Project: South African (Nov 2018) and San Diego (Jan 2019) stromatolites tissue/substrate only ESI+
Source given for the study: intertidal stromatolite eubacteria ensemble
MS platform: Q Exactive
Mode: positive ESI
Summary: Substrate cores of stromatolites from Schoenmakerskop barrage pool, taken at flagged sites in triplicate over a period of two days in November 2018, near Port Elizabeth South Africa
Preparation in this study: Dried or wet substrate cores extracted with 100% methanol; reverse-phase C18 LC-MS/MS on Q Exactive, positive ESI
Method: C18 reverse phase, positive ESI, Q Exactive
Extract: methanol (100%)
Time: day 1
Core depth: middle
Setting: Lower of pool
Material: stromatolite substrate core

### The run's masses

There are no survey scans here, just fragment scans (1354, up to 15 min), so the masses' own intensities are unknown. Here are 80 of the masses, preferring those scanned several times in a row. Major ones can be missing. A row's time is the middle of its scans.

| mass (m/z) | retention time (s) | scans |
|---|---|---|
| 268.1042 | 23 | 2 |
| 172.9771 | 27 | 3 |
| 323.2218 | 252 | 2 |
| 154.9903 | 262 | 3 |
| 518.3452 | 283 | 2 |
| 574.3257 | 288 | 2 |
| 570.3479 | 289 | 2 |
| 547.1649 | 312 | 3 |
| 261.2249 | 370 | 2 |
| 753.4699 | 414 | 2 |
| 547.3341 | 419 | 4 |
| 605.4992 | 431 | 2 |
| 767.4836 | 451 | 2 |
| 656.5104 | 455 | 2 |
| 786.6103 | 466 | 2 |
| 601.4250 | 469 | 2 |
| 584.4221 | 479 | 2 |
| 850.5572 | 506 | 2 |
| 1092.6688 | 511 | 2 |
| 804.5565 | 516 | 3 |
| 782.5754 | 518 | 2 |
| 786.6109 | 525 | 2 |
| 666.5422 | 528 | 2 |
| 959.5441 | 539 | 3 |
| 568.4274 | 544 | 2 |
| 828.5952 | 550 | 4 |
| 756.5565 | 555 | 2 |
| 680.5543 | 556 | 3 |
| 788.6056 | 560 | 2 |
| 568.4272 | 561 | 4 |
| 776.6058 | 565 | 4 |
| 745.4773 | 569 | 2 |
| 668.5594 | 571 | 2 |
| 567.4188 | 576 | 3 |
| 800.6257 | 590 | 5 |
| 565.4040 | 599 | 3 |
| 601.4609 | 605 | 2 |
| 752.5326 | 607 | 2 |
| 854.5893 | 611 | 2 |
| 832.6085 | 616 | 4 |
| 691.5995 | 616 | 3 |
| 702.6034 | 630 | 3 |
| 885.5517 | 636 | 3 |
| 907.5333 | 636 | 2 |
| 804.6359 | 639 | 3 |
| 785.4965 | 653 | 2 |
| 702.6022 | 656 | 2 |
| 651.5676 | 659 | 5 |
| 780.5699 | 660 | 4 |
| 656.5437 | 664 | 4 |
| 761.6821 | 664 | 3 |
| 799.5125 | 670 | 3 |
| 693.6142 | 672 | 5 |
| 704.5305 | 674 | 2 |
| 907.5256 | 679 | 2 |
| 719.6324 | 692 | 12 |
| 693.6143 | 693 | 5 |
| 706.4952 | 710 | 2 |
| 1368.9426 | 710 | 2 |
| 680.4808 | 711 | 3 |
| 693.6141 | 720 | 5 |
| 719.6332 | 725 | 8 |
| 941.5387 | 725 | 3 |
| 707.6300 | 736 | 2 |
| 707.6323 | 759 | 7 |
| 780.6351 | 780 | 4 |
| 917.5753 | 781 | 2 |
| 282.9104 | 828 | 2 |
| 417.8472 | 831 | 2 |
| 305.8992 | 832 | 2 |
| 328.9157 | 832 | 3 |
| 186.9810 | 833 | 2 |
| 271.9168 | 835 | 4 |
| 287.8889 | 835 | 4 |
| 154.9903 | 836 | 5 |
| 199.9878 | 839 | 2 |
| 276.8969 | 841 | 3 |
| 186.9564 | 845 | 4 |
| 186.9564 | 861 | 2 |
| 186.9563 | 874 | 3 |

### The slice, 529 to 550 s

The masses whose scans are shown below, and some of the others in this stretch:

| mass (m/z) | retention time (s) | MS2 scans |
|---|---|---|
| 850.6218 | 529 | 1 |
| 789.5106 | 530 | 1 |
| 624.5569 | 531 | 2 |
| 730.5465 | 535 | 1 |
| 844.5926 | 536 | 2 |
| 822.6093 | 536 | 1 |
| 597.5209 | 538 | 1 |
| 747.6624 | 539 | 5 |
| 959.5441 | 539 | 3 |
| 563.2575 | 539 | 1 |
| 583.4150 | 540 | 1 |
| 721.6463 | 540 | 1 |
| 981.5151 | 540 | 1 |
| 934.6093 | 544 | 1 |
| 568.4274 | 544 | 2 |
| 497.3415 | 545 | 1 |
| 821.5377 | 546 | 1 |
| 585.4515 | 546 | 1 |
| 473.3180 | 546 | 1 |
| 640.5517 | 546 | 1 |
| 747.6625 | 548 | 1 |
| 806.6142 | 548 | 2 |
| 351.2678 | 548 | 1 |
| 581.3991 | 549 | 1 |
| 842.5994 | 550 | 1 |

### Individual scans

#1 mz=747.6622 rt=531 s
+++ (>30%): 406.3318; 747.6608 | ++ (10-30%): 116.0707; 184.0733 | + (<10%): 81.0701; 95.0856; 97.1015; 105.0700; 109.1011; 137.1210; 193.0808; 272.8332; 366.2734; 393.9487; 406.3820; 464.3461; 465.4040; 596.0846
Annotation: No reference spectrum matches. Candidate ion formulas, none certain: C46H87N2O5+ 0.12. By mass alone: 116.0707 C5H10NO2+, 109.1011 C8H13+, 95.0856 C7H11+, 81.0701 C6H9+.

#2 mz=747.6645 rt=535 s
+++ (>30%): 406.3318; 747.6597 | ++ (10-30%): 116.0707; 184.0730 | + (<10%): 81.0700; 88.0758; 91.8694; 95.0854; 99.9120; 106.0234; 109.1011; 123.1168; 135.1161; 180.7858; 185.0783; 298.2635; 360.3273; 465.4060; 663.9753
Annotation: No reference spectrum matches. No confident formula. By mass alone: 135.1161 C10H15+, 116.0707 C5H10NO2+, 109.1011 C8H13+, 95.0854 C7H11+, 81.0700 C6H9+.

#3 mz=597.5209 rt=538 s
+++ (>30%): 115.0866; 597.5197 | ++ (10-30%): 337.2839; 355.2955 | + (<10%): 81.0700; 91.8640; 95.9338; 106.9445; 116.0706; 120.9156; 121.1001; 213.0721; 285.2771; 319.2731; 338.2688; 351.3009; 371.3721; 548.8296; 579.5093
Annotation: C35H69N2O5+; most likely C35H68N2O5 as [M+H]+. No structure assigned. Confidence 0.96. Class: Carboxylic acids and derivatives.
Candidates for C35H68N2O5 [M+H]+, with the chance of each:
- CCCCCCCCCCCCC(CC(=O)NC(CCCN)C(=O)O)OC(=O)CCCCCCCCCCCC(C)C (in silico) (7%)
- CC(C)CCCCCCCCCCCC(=O)OC(CCCCCCCCCC(C)C)CC(=O)NC(CCCN)C(=O)O (in silico) (5%)
- something else (88%)
Fragment ions:
- 115.0866 = C5H11N2O+
- 116.0706 = C5H10NO2+
- 285.2771 = C18H37O2+
- 319.2731 = C20H35N2O+
- 337.2839 = C20H37N2O2+
- 338.2688 = C20H36NO3+
- 351.3009 = C21H39N2O2+
- 355.2955 = C20H39N2O3+
- 579.5093 = C35H67N2O4+ (H2O lost)
- 597.5197 = C35H69N2O5+ precursor

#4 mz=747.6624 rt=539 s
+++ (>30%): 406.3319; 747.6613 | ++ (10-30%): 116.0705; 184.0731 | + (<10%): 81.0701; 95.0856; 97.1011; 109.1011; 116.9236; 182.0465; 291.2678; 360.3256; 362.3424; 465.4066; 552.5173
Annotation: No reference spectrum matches. Candidate ion formulas, none certain: C46H87N2O5+ 0.12. By mass alone: 116.0705 C5H10NO2+, 109.1011 C8H13+, 97.1011 C7H13+, 95.0856 C7H11+, 81.0701 C6H9+.

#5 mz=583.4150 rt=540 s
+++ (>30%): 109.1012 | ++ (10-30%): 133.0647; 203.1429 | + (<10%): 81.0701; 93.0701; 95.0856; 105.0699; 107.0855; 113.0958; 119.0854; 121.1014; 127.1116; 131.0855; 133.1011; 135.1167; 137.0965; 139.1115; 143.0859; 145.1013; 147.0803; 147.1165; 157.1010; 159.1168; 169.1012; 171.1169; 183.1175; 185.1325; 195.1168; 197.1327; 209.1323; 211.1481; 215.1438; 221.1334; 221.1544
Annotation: Composition C40H55O3+; not identified further. Confidence 1.00. Class: Prenol lipids.
Fragment ions:
- 95.0856 = C7H11+
- 107.0855 = C8H11+
- 109.1012 = C8H13+
- 119.0854 = C9H11+
- 127.1116 = C8H15O+
- 133.0647 = C9H9O+
- 145.1013 = C11H13+
- 147.1165 = C11H15+
- 157.1010 = C12H13+
- 203.1429 = C14H19O+
- 209.1323 = C16H17+

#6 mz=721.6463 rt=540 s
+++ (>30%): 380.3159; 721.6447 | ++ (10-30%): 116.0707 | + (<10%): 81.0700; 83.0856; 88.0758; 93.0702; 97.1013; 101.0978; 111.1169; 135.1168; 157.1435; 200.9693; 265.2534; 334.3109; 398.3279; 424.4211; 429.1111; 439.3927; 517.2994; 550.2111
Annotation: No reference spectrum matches. Candidate ion formulas, none certain: C44H85N2O5+ 0.14. By mass alone: 135.1168 C10H15+, 116.0707 C5H10NO2+, 97.1013 C7H13+, 88.0758 C4H10NO+, 83.0856 C6H11+, 81.0700 C6H9+.

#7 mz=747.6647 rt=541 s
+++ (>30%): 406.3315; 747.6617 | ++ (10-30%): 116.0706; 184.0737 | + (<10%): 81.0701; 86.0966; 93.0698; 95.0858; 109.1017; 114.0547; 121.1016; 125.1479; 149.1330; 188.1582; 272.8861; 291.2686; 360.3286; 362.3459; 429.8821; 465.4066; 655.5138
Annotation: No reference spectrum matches. No confident formula. By mass alone: 116.0706 C5H10NO2+, 109.1017 C8H13+, 95.0858 C7H11+, 93.0698 C7H9+, 81.0701 C6H9+.

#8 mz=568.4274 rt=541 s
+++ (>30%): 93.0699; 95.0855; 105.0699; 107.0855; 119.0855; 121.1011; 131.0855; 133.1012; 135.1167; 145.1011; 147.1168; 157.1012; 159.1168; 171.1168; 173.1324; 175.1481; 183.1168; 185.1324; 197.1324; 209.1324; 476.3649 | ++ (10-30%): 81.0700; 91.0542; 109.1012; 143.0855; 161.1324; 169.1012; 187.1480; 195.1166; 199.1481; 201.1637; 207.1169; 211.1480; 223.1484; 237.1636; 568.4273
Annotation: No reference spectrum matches. Candidate ion formulas, none certain: C36H59NO2P+ 0.09. By mass alone: 173.1324 C13H17+, 171.1168 C13H15+, 169.1012 C13H13+, 161.1324 C12H17+, 159.1168 C12H15+, 157.1012 C12H13+, 147.1168 C11H15+, 145.1011 C11H13+, 143.0855 C11H11+, 135.1167 C10H15+, 133.1012 C10H13+, 131.0855 C10H11+, 121.1011 C9H13+, 119.0855 C9H11+, 109.1012 C8H13+, 107.0855 C8H11+, 105.0699 C8H9+, 95.0855 C7H11+, 93.0699 C7H9+, 91.0542 C7H7+, 81.0700 C6H9+.

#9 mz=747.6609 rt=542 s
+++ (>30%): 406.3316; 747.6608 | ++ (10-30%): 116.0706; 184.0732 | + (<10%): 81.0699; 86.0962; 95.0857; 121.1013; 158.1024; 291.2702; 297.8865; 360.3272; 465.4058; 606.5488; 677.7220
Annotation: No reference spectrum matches. Candidate ion formulas, none certain: C46H87N2O5+ 0.24. By mass alone: 116.0706 C5H10NO2+, 95.0857 C7H11+, 81.0699 C6H9+.

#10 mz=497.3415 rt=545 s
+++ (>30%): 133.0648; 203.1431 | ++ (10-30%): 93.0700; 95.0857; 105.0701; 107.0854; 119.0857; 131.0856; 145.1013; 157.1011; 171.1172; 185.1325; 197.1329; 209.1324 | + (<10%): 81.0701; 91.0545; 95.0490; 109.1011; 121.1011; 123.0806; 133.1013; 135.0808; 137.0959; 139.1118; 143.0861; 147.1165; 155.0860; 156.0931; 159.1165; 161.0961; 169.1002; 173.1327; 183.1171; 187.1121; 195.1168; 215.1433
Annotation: [M+H]+ of C35H44O2; a weak lead is CC(C=O)=CC=CC(C)=CC=CC(C)=CC=CC=C(C)C=CC=C(C)C=CC1=C(C)C(=O)CCC1(C)C or something close to it. Confidence 0.52.
Candidates, with the chance of each:
- CC(C=O)=CC=CC(C)=CC=CC(C)=CC=CC=C(C)C=CC=C(C)C=CC1=C(C)C(=O)CCC1(C)C as [M+H]+ (26%)
- CC(C=CC=C(C)C=CC(=O)C(C)(C)O)=CC=CC=C(C)C=CC=C(C)C=CC1=C(C)C(=O)CCC1(C)C as [M+H-H2O]+ (5%)
- CC(=O)C=CC=CC(C)=CC=CC(C)=CC=CC=C(C)C=CC=C(C)C=CC1=C(C)C(=O)CCC1(C)C as [M+H]+ (in silico) (5%)
- something else (64%)
Fragment ions:
- 81.0701 = C6H9+
- 91.0545 = C7H7+
- 93.0700 = C7H9+
- 95.0490 = C6H7O+
- 95.0857 = C7H11+
- 105.0701 = C8H9+
- 107.0854 = C8H11+
- 109.1011 = C8H13+
- 119.0857 = C9H11+
- 121.1011 = C9H13+
- 123.0806 = C8H11O+
- 131.0856 = C10H11+
- 133.0648 = C9H9O+
- 133.1013 = C10H13+
- 135.0808 = C9H11O+
- 137.0959 = C9H13O+
- 139.1118 = C9H15O+
- 143.0861 = C11H11+
- 145.1013 = C11H13+
- 147.1165 = C11H15+
- 155.0860 = C12H11+
- 157.1011 = C12H13+
- 159.1165 = C12H15+
- 161.0961 = C11H13O+
- 169.1002 = C13H13+
- 171.1172 = C13H15+
- 173.1327 = C13H17+
- 183.1171 = C14H15+
- 185.1325 = C14H17+
- 187.1121 = C13H15O+
- 195.1168 = C15H15+
- 197.1329 = C15H17+
- 203.1431 = C14H19O+
- 209.1324 = C16H17+
- 215.1433 = C15H19O+

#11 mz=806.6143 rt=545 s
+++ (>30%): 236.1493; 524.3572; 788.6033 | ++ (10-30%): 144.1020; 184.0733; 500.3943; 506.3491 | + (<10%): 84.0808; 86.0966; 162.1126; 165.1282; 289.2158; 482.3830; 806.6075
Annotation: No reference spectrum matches. No confident formula. Precursor loses H2O to 788.6033. By mass alone: 165.1282 C11H17O+.

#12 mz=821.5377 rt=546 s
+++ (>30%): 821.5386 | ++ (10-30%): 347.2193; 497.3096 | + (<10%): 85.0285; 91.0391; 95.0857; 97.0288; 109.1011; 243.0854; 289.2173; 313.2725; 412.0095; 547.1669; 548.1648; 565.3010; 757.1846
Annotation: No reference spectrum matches. No confident formula. By mass alone: 97.0288 C5H5O2+, 91.0391 C3H7O3+, 85.0285 C4H5O2+.

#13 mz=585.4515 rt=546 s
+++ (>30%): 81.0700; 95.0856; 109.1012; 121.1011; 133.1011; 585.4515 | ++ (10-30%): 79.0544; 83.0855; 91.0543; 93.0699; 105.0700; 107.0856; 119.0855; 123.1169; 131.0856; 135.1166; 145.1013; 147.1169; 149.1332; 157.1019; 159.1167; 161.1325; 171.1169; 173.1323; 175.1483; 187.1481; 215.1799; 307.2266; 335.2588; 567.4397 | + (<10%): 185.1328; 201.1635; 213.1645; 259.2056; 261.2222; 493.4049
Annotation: Composition C37H61O5+; not identified further. Confidence 0.96.
Fragment ions:
- 79.0544 = C6H7+
- 81.0700 = C6H9+
- 83.0855 = C6H11+
- 91.0543 = C7H7+
- 93.0699 = C7H9+
- 95.0856 = C7H11+
- 105.0700 = C8H9+
- 107.0856 = C8H11+
- 109.1012 = C8H13+
- 119.0855 = C9H11+
- 121.1011 = C9H13+
- 123.1169 = C9H15+
- 131.0856 = C10H11+
- 133.1011 = C10H13+
- 135.1166 = C10H15+
- 145.1013 = C11H13+
- 147.1169 = C11H15+
- 149.1332 = C11H17+
- 157.1019 = C12H13+
- 159.1167 = C12H15+
- 161.1325 = C12H17+
- 171.1169 = C13H15+
- 173.1323 = C13H17+
- 175.1483 = C13H19+
- 185.1328 = C14H17+
- 187.1481 = C14H19+
- 201.1635 = C15H21+
- 213.1645 = C16H21+
- 215.1799 = C16H23+
- 259.2056 = C18H27O+
- 261.2222 = C18H29O+
- 307.2266 = C19H31O3+
- 335.2588 = C21H35O3+
- 493.4049 = C34H53O2+ (C3H8O3 lost)
- 567.4397 = C37H59O4+ (H2O lost)
- 585.4515 = C37H61O5+ precursor

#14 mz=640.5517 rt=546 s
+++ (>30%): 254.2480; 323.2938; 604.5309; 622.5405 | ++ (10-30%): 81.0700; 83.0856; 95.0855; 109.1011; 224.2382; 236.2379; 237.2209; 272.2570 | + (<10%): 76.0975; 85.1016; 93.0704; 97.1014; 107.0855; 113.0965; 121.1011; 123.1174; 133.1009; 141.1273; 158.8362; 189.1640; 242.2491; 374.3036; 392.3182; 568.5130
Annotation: Tentatively the lipid Cer 38:2;O5 (C38H73NO6, [M+H]+). Confidence 0.58.
Fragment ions:
- 81.0700 = C6H9+
- 83.0856 = C6H11+
- 85.1016 = C6H13+
- 93.0704 = C7H9+
- 95.0855 = C7H11+
- 97.1014 = C7H13+
- 107.0855 = C8H11+
- 109.1011 = C8H13+
- 113.0965 = C7H13O+
- 121.1011 = C9H13+
- 123.1174 = C9H15+
- 133.1009 = C10H13+
- 141.1273 = C9H17O+
- 189.1640 = C14H21+
- 224.2382 = C15H30N+
- 236.2379 = C16H30N+
- 237.2209 = C16H29O+
- 242.2491 = C15H32NO+
- 254.2480 = C16H32NO+
- 272.2570 = C16H34NO2+
- 323.2938 = C21H39O2+
- 604.5309 = C38H70NO4+ (2 H2O lost)
- 622.5405 = C38H72NO5+ (H2O lost)

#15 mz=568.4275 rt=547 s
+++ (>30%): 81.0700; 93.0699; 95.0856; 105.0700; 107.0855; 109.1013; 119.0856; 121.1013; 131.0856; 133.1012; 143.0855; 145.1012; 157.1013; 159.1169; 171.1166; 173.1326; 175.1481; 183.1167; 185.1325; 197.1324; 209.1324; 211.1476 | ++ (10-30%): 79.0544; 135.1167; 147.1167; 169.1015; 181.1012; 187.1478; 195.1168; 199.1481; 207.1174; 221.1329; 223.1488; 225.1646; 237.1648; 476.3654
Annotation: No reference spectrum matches. Candidate ion formulas, none certain: C36H59NO2P+ 0.09. By mass alone: 173.1326 C13H17+, 171.1166 C13H15+, 169.1015 C13H13+, 159.1169 C12H15+, 157.1013 C12H13+, 147.1167 C11H15+, 145.1012 C11H13+, 143.0855 C11H11+, 135.1167 C10H15+, 133.1012 C10H13+, 131.0856 C10H11+, 121.1013 C9H13+, 119.0856 C9H11+, 109.1013 C8H13+, 107.0855 C8H11+, 105.0700 C8H9+, 95.0856 C7H11+, 93.0699 C7H9+, 81.0700 C6H9+, 79.0544 C6H7+.

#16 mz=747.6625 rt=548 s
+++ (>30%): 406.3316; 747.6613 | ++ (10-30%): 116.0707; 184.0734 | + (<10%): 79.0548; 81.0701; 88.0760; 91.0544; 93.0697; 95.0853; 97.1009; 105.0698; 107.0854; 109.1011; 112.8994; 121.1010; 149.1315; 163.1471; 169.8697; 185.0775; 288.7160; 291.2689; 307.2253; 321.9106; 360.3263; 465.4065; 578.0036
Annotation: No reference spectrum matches. Candidate ion formulas, none certain: C46H87N2O5+ 0.15. By mass alone: 116.0707 C5H10NO2+, 109.1011 C8H13+, 107.0854 C8H11+, 97.1009 C7H13+, 95.0853 C7H11+, 81.0701 C6H9+.

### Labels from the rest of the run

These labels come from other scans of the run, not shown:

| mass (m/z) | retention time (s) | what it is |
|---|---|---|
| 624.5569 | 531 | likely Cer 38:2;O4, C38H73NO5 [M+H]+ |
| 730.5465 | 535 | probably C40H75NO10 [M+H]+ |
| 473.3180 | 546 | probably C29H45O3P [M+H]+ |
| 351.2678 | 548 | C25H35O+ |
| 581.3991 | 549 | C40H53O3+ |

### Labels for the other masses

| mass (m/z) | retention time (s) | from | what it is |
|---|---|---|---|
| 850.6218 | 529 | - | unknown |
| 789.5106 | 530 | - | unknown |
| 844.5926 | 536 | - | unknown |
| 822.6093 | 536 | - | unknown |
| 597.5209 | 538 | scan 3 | probably C35H68N2O5 [M+H]+ |
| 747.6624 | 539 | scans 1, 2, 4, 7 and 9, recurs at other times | unknown (perhaps background, or a peak's tail) |
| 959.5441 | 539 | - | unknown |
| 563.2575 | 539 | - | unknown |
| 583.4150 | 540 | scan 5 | C40H55O3+ |
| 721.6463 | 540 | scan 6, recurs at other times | unknown (perhaps background, or a peak's tail) |
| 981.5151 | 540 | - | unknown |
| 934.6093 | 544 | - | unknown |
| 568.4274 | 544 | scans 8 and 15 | unknown |
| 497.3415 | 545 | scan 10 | tentatively CC(C=O)=CC=CC(C)=CC=CC(C)=CC=CC=C(C)C=CC=C(C)C=CC1=C(C)C(=O)CCC1(C)C or an isomer, C35H44O2 [M+H]+ |
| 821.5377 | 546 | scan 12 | unknown |
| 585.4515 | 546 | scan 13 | C37H61O5+ |
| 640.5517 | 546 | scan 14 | tentatively Cer 38:2;O5, C38H73NO6 [M+H]+ |
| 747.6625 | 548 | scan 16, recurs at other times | unknown (perhaps background, or a peak's tail) |
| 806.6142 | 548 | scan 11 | unknown |
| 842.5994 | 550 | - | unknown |